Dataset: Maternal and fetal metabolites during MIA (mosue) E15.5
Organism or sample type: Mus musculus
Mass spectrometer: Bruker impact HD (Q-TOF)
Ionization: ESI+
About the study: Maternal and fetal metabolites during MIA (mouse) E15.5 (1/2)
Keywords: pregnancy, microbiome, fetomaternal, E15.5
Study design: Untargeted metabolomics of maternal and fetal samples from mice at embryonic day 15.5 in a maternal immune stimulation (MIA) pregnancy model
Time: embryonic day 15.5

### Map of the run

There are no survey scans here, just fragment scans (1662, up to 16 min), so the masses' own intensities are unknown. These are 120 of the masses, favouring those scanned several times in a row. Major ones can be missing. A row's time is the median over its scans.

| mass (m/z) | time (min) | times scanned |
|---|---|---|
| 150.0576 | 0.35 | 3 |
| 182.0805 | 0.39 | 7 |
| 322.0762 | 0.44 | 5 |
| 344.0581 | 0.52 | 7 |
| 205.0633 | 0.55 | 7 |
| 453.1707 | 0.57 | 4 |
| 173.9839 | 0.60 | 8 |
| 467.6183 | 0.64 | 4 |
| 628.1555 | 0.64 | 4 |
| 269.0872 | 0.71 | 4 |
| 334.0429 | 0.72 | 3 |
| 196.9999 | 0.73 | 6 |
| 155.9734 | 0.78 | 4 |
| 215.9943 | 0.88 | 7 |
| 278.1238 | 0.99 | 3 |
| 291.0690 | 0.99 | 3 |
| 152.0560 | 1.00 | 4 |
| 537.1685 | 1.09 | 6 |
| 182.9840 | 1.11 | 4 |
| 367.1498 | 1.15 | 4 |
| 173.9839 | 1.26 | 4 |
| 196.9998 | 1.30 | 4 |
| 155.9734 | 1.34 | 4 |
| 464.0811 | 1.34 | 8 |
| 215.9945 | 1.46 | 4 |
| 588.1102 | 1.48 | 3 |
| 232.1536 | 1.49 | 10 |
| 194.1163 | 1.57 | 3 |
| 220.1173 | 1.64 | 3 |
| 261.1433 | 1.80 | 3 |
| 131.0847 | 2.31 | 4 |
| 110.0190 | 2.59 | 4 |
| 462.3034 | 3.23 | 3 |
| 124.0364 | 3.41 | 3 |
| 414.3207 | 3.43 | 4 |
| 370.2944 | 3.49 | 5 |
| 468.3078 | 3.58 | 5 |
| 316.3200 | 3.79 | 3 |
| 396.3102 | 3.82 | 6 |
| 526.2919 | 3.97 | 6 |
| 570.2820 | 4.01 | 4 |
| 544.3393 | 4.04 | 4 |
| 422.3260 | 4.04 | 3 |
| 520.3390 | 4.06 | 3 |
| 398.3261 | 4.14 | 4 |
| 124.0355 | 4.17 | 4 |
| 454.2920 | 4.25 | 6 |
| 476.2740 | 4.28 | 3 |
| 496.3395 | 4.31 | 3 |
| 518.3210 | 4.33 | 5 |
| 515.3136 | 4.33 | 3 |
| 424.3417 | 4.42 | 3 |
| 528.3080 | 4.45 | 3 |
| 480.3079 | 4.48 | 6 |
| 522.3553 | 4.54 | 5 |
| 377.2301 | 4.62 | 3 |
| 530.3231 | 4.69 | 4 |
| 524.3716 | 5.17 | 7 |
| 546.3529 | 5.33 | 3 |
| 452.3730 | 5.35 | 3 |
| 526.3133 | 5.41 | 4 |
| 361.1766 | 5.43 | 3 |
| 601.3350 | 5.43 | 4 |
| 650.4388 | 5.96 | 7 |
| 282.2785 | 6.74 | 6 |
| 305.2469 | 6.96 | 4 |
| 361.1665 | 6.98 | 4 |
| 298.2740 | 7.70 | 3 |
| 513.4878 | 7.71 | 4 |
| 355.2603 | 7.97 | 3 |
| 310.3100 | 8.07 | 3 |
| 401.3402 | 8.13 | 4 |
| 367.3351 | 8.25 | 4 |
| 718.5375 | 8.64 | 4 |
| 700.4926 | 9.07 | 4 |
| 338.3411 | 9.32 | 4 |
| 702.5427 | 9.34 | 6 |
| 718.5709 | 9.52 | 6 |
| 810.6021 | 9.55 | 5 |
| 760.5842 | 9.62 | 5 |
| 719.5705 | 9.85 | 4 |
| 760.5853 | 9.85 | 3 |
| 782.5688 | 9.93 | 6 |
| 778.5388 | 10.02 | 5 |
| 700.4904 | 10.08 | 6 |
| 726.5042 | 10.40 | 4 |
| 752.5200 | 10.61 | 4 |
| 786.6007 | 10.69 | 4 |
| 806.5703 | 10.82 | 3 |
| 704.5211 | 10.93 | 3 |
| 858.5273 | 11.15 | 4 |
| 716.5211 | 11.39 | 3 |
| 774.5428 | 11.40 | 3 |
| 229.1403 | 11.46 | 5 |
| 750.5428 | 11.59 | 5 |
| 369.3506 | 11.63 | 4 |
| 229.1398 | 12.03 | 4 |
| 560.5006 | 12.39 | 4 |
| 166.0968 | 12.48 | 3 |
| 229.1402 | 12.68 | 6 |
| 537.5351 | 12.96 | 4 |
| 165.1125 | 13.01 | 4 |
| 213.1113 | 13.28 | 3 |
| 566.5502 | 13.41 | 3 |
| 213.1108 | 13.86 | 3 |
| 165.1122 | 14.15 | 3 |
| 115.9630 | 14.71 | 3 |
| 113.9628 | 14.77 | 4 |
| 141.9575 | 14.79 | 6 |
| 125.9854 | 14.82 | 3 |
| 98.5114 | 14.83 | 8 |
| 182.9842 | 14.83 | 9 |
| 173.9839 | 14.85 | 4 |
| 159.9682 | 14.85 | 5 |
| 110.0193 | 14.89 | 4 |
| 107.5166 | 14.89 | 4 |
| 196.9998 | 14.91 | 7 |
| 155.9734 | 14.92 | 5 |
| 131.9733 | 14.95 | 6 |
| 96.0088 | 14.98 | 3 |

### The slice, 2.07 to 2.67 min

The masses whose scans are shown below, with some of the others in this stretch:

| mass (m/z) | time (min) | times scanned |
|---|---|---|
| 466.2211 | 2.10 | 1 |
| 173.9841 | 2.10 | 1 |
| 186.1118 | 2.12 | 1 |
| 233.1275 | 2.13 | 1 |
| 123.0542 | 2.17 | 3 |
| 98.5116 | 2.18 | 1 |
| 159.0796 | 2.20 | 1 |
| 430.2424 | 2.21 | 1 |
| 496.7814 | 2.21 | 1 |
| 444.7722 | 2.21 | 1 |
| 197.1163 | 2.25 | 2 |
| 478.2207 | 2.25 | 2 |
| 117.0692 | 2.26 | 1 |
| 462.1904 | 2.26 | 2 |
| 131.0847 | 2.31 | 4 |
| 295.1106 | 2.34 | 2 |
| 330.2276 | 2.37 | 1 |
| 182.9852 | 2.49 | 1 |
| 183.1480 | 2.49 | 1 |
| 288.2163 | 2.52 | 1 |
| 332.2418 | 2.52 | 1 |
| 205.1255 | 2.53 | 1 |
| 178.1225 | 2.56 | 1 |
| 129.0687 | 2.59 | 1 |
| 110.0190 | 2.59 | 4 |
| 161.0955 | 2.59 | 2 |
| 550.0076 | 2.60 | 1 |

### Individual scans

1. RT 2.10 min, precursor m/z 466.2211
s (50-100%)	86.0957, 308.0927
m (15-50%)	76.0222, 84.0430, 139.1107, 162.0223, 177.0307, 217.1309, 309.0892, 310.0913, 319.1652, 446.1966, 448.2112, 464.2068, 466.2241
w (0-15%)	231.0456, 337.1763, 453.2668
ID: Neutral losses: C5H7NO3 to 337.1763. Small ions: 86.0957 C5H12N+. Possible markers: 86.0957 (leucine or isoleucine immonium).

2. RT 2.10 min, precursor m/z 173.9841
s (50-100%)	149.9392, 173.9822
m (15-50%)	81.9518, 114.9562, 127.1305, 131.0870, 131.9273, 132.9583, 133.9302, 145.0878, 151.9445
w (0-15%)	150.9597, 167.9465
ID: Likely inorganic or metal-containing ion.

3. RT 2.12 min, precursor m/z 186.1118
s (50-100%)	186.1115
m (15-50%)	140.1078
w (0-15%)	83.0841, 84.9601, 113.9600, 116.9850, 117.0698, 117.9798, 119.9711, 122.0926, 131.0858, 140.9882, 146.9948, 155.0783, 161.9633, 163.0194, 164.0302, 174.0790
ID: Ion formula probably C9H16NO3+. Another ion of the same compound would help confirm this.

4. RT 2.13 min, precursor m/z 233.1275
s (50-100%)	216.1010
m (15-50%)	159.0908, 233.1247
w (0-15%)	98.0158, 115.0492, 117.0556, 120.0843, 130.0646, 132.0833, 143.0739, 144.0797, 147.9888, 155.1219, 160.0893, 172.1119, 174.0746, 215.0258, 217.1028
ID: [M+H]+ of C13H16N2O2; best candidate, uncertain: Tryptophan ethyl ester, CCOC(=O)C(N)Cc1c[nH]c2ccccc12. This spectrum alone may not be enough to confirm it.
Ranked candidates for C13H16N2O2 [M+H]+:
  Tryptophan ethyl ester, CCOC(=O)C(N)Cc1c[nH]c2ccccc12: 0.55
  not listed: 0.45

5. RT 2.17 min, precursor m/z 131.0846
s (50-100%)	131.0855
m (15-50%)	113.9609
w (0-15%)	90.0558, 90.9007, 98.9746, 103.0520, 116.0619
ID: The ion is C10H11+. Possibly formed in the source.

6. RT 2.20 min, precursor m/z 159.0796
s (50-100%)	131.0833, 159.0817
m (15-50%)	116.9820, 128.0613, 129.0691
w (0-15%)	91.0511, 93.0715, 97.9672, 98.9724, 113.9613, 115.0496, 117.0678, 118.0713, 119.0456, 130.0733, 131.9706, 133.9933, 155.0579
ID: Neutral losses: CO to 131.0833, CH2O to 129.0691. Small ions: 129.0691 C10H9+.

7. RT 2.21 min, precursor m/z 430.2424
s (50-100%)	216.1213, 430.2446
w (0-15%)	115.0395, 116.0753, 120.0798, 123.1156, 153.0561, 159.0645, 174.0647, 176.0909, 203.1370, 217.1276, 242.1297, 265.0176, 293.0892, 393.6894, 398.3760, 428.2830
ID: Small ions: 123.1156 C9H15+, 120.0798 C8H10N+.

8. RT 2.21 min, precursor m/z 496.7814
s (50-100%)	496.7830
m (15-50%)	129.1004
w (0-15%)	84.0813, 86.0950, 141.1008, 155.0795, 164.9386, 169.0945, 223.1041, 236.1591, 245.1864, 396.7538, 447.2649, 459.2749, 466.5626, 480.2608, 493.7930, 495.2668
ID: Small ions: 84.0813 C5H10N+. Possible markers: 84.0813 (lysine or pipecolate immonium).

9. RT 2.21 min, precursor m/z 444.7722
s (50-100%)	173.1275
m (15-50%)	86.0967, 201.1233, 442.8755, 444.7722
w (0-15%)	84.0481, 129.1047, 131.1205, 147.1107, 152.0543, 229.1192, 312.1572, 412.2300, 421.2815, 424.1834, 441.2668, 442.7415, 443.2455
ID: Small ions: 86.0967 C5H12N+. Possible markers: 86.0967 (leucine or isoleucine immonium).

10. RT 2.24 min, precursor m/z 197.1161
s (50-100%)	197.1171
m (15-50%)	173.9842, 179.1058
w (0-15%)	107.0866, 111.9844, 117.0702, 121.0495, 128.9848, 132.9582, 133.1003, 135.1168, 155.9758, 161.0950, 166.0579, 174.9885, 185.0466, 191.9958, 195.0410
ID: Assigned product ions: 179.1058 C11H15O2+, 161.0950 C11H13O+, 135.1168 C10H15+, 133.1003 C10H13+, 117.0702 C9H9+. [M+H]+ of C11H16O3; best candidate, uncertain: Loliolide, CC1(C)CC(O)CC2(C)OC(=O)C=C12.
Ranked candidates for C11H16O3 [M+H]+:
  Loliolide, CC1(C)CC(O)CC2(C)OC(=O)C=C12: 0.56
  CC1(C)CC(O)CC2(C)OC1=CC2=O: 0.13
  not listed: 0.31

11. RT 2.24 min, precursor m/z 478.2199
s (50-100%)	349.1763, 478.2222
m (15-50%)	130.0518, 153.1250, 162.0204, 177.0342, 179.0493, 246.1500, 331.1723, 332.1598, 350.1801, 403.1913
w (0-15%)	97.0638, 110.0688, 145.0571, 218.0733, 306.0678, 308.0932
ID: Neutral losses: C5H7NO3 to 349.1763, C6H10O4 to 332.1598.

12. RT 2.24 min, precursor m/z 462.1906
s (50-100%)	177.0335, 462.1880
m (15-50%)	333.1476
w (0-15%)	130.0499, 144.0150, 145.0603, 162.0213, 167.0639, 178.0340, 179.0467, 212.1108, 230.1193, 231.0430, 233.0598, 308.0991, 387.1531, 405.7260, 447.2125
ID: Neutral losses: C5H7NO3 to 333.1476. Small ions: 145.0603 C5H9N2O3+, 130.0499 C5H8NO3+.

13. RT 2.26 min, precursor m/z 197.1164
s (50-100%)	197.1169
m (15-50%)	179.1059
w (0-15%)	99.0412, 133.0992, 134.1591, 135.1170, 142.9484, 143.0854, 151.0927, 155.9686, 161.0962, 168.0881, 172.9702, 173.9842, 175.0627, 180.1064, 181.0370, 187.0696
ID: [M+H]+ of C11H16O3; best candidate, uncertain: Loliolide, CC1(C)CC(O)CC2(C)OC(=O)C=C12. This scan alone may not settle the call.
Ranked candidates for C11H16O3 [M+H]+:
  Loliolide, CC1(C)CC(O)CC2(C)OC(=O)C=C12: 0.52
  CC1(C)CC(O)CC2(C)OC1=CC2=O: 0.09
  not listed: 0.39

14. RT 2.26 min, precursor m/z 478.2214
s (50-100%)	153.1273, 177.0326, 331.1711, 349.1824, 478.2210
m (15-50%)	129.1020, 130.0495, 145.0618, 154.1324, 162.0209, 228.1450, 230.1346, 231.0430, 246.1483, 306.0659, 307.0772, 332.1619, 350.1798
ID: Neutral losses: C6H10O4 to 332.1619. Small ions: 153.1273 C10H17O+, 130.0495 C5H8NO3+, 129.1020 C6H13N2O+.

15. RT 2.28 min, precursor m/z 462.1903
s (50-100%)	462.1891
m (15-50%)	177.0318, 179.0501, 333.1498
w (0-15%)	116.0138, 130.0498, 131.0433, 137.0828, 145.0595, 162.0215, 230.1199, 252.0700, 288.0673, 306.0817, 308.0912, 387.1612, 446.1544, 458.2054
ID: Small ions: 145.0595 C5H9N2O3+, 130.0498 C5H8NO3+.

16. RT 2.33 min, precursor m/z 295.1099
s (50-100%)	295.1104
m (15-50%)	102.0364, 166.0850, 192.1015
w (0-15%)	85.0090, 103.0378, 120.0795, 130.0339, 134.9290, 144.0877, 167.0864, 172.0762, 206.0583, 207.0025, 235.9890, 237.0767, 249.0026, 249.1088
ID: Fragments: 192.1015 C11H14NO2+, 166.0850 C9H12NO2+, 102.0364 C4H8NS+. Ion formula probably C14H19N2O3S+. Likely class: Carboxylic acids and derivatives.

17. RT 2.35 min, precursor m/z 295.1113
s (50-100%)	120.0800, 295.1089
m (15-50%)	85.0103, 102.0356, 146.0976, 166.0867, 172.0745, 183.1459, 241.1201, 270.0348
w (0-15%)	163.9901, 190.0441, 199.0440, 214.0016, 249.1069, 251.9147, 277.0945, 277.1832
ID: Ion formula probably C14H19N2O3S+. This scan alone may not settle the call.

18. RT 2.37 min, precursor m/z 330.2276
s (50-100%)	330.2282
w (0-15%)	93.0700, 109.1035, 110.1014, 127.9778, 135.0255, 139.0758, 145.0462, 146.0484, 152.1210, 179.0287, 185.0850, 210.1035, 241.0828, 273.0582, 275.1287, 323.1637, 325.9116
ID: Small ions: 93.0700 C7H9+.

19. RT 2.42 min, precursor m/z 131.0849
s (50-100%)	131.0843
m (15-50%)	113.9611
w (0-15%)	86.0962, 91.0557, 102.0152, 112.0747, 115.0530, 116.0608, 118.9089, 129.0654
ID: Small ions: 115.0530 C9H7+.

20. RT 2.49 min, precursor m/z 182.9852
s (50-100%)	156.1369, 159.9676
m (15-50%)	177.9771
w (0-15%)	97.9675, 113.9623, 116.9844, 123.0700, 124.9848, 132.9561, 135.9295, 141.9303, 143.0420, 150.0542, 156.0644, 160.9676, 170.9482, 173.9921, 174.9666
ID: Likely inorganic or metal-containing ion.

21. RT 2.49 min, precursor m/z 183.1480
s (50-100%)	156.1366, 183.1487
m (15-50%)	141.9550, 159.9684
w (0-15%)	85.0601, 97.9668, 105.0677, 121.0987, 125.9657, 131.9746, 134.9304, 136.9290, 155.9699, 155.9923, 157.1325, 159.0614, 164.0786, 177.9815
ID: C10H19N2O+; most likely C10H18N2O as [M+H]+. No structure assigned. This scan alone may not settle the call.

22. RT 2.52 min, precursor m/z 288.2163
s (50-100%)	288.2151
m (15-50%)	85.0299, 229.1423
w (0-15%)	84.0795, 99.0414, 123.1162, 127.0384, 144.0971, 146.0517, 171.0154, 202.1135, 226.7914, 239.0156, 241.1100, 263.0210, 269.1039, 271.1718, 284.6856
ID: Fragments: 229.1423 C12H21O4+, 123.1162 C9H15+. Ion formula probably C15H30NO4+.

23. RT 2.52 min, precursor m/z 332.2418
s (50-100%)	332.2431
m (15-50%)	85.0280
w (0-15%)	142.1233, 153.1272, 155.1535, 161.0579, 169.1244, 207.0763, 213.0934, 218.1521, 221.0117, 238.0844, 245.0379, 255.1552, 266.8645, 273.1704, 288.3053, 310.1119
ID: Small ions: 155.1535 C9H19N2+, 153.1272 C10H17O+, 85.0280 C4H5O2+.

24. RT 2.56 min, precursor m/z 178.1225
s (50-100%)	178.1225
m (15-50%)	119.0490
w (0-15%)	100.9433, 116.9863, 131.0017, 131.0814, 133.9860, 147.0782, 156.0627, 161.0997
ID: The ion is C11H16NO+.

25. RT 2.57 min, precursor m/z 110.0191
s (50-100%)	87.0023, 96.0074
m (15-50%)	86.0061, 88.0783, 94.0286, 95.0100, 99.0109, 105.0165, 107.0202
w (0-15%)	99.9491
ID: Likely inorganic or metal-containing ion. This scan alone may not settle the call.

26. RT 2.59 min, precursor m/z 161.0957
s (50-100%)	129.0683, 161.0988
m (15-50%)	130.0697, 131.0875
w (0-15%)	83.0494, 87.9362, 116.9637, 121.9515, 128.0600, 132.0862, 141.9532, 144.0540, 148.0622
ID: Neutral losses: CH4O to 129.0683. Small ions: 83.0494 C5H7O+.

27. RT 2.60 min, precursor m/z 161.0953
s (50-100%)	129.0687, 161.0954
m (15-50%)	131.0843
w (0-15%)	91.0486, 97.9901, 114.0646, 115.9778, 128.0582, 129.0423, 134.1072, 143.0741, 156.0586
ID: Ion formula probably C11H13O+. This spectrum alone may not be enough to confirm it.

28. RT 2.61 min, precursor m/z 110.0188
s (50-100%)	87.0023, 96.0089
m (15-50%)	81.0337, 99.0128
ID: Likely inorganic or metal-containing ion. This scan alone may not settle the call.

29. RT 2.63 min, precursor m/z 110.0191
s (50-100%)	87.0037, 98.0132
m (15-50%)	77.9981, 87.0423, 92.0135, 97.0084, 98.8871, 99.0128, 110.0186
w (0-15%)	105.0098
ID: Likely inorganic or metal-containing ion. This scan alone may not settle the call.

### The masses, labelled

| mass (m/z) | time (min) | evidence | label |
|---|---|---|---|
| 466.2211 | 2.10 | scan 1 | unknown |
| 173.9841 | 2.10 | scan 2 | probably an inorganic or metal-containing ion |
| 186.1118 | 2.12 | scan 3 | tentatively C9H16NO3+ |
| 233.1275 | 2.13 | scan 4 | tentatively Tryptophan ethyl ester, C13H16N2O2 [M+H]+ |
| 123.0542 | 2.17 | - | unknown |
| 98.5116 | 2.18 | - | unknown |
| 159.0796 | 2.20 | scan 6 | unknown |
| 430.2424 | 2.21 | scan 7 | unknown |
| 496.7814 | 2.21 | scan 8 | unknown |
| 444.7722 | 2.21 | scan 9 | unknown |
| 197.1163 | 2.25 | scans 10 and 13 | tentatively Loliolide, C11H16O3 [M+H]+ |
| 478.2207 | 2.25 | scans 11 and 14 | unknown |
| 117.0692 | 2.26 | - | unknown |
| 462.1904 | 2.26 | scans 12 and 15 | unknown |
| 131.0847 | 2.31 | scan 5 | probably C10H11+ |
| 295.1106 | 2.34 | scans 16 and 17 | tentatively C14H19N2O3S+ |
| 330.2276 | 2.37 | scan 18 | unknown |
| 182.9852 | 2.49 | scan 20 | probably an inorganic or metal-containing ion |
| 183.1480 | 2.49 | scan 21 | probably C10H18N2O [M+H]+ |
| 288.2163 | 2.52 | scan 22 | tentatively C15H30NO4+ |
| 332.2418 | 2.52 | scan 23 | unknown |
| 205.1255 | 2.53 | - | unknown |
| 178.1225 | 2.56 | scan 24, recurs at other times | probably C11H16NO+ (perhaps background, or a peak's tail) |
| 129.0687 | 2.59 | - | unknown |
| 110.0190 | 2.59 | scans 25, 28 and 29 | probably an inorganic or metal-containing ion |
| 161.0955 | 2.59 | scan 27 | tentatively C11H13O+ |
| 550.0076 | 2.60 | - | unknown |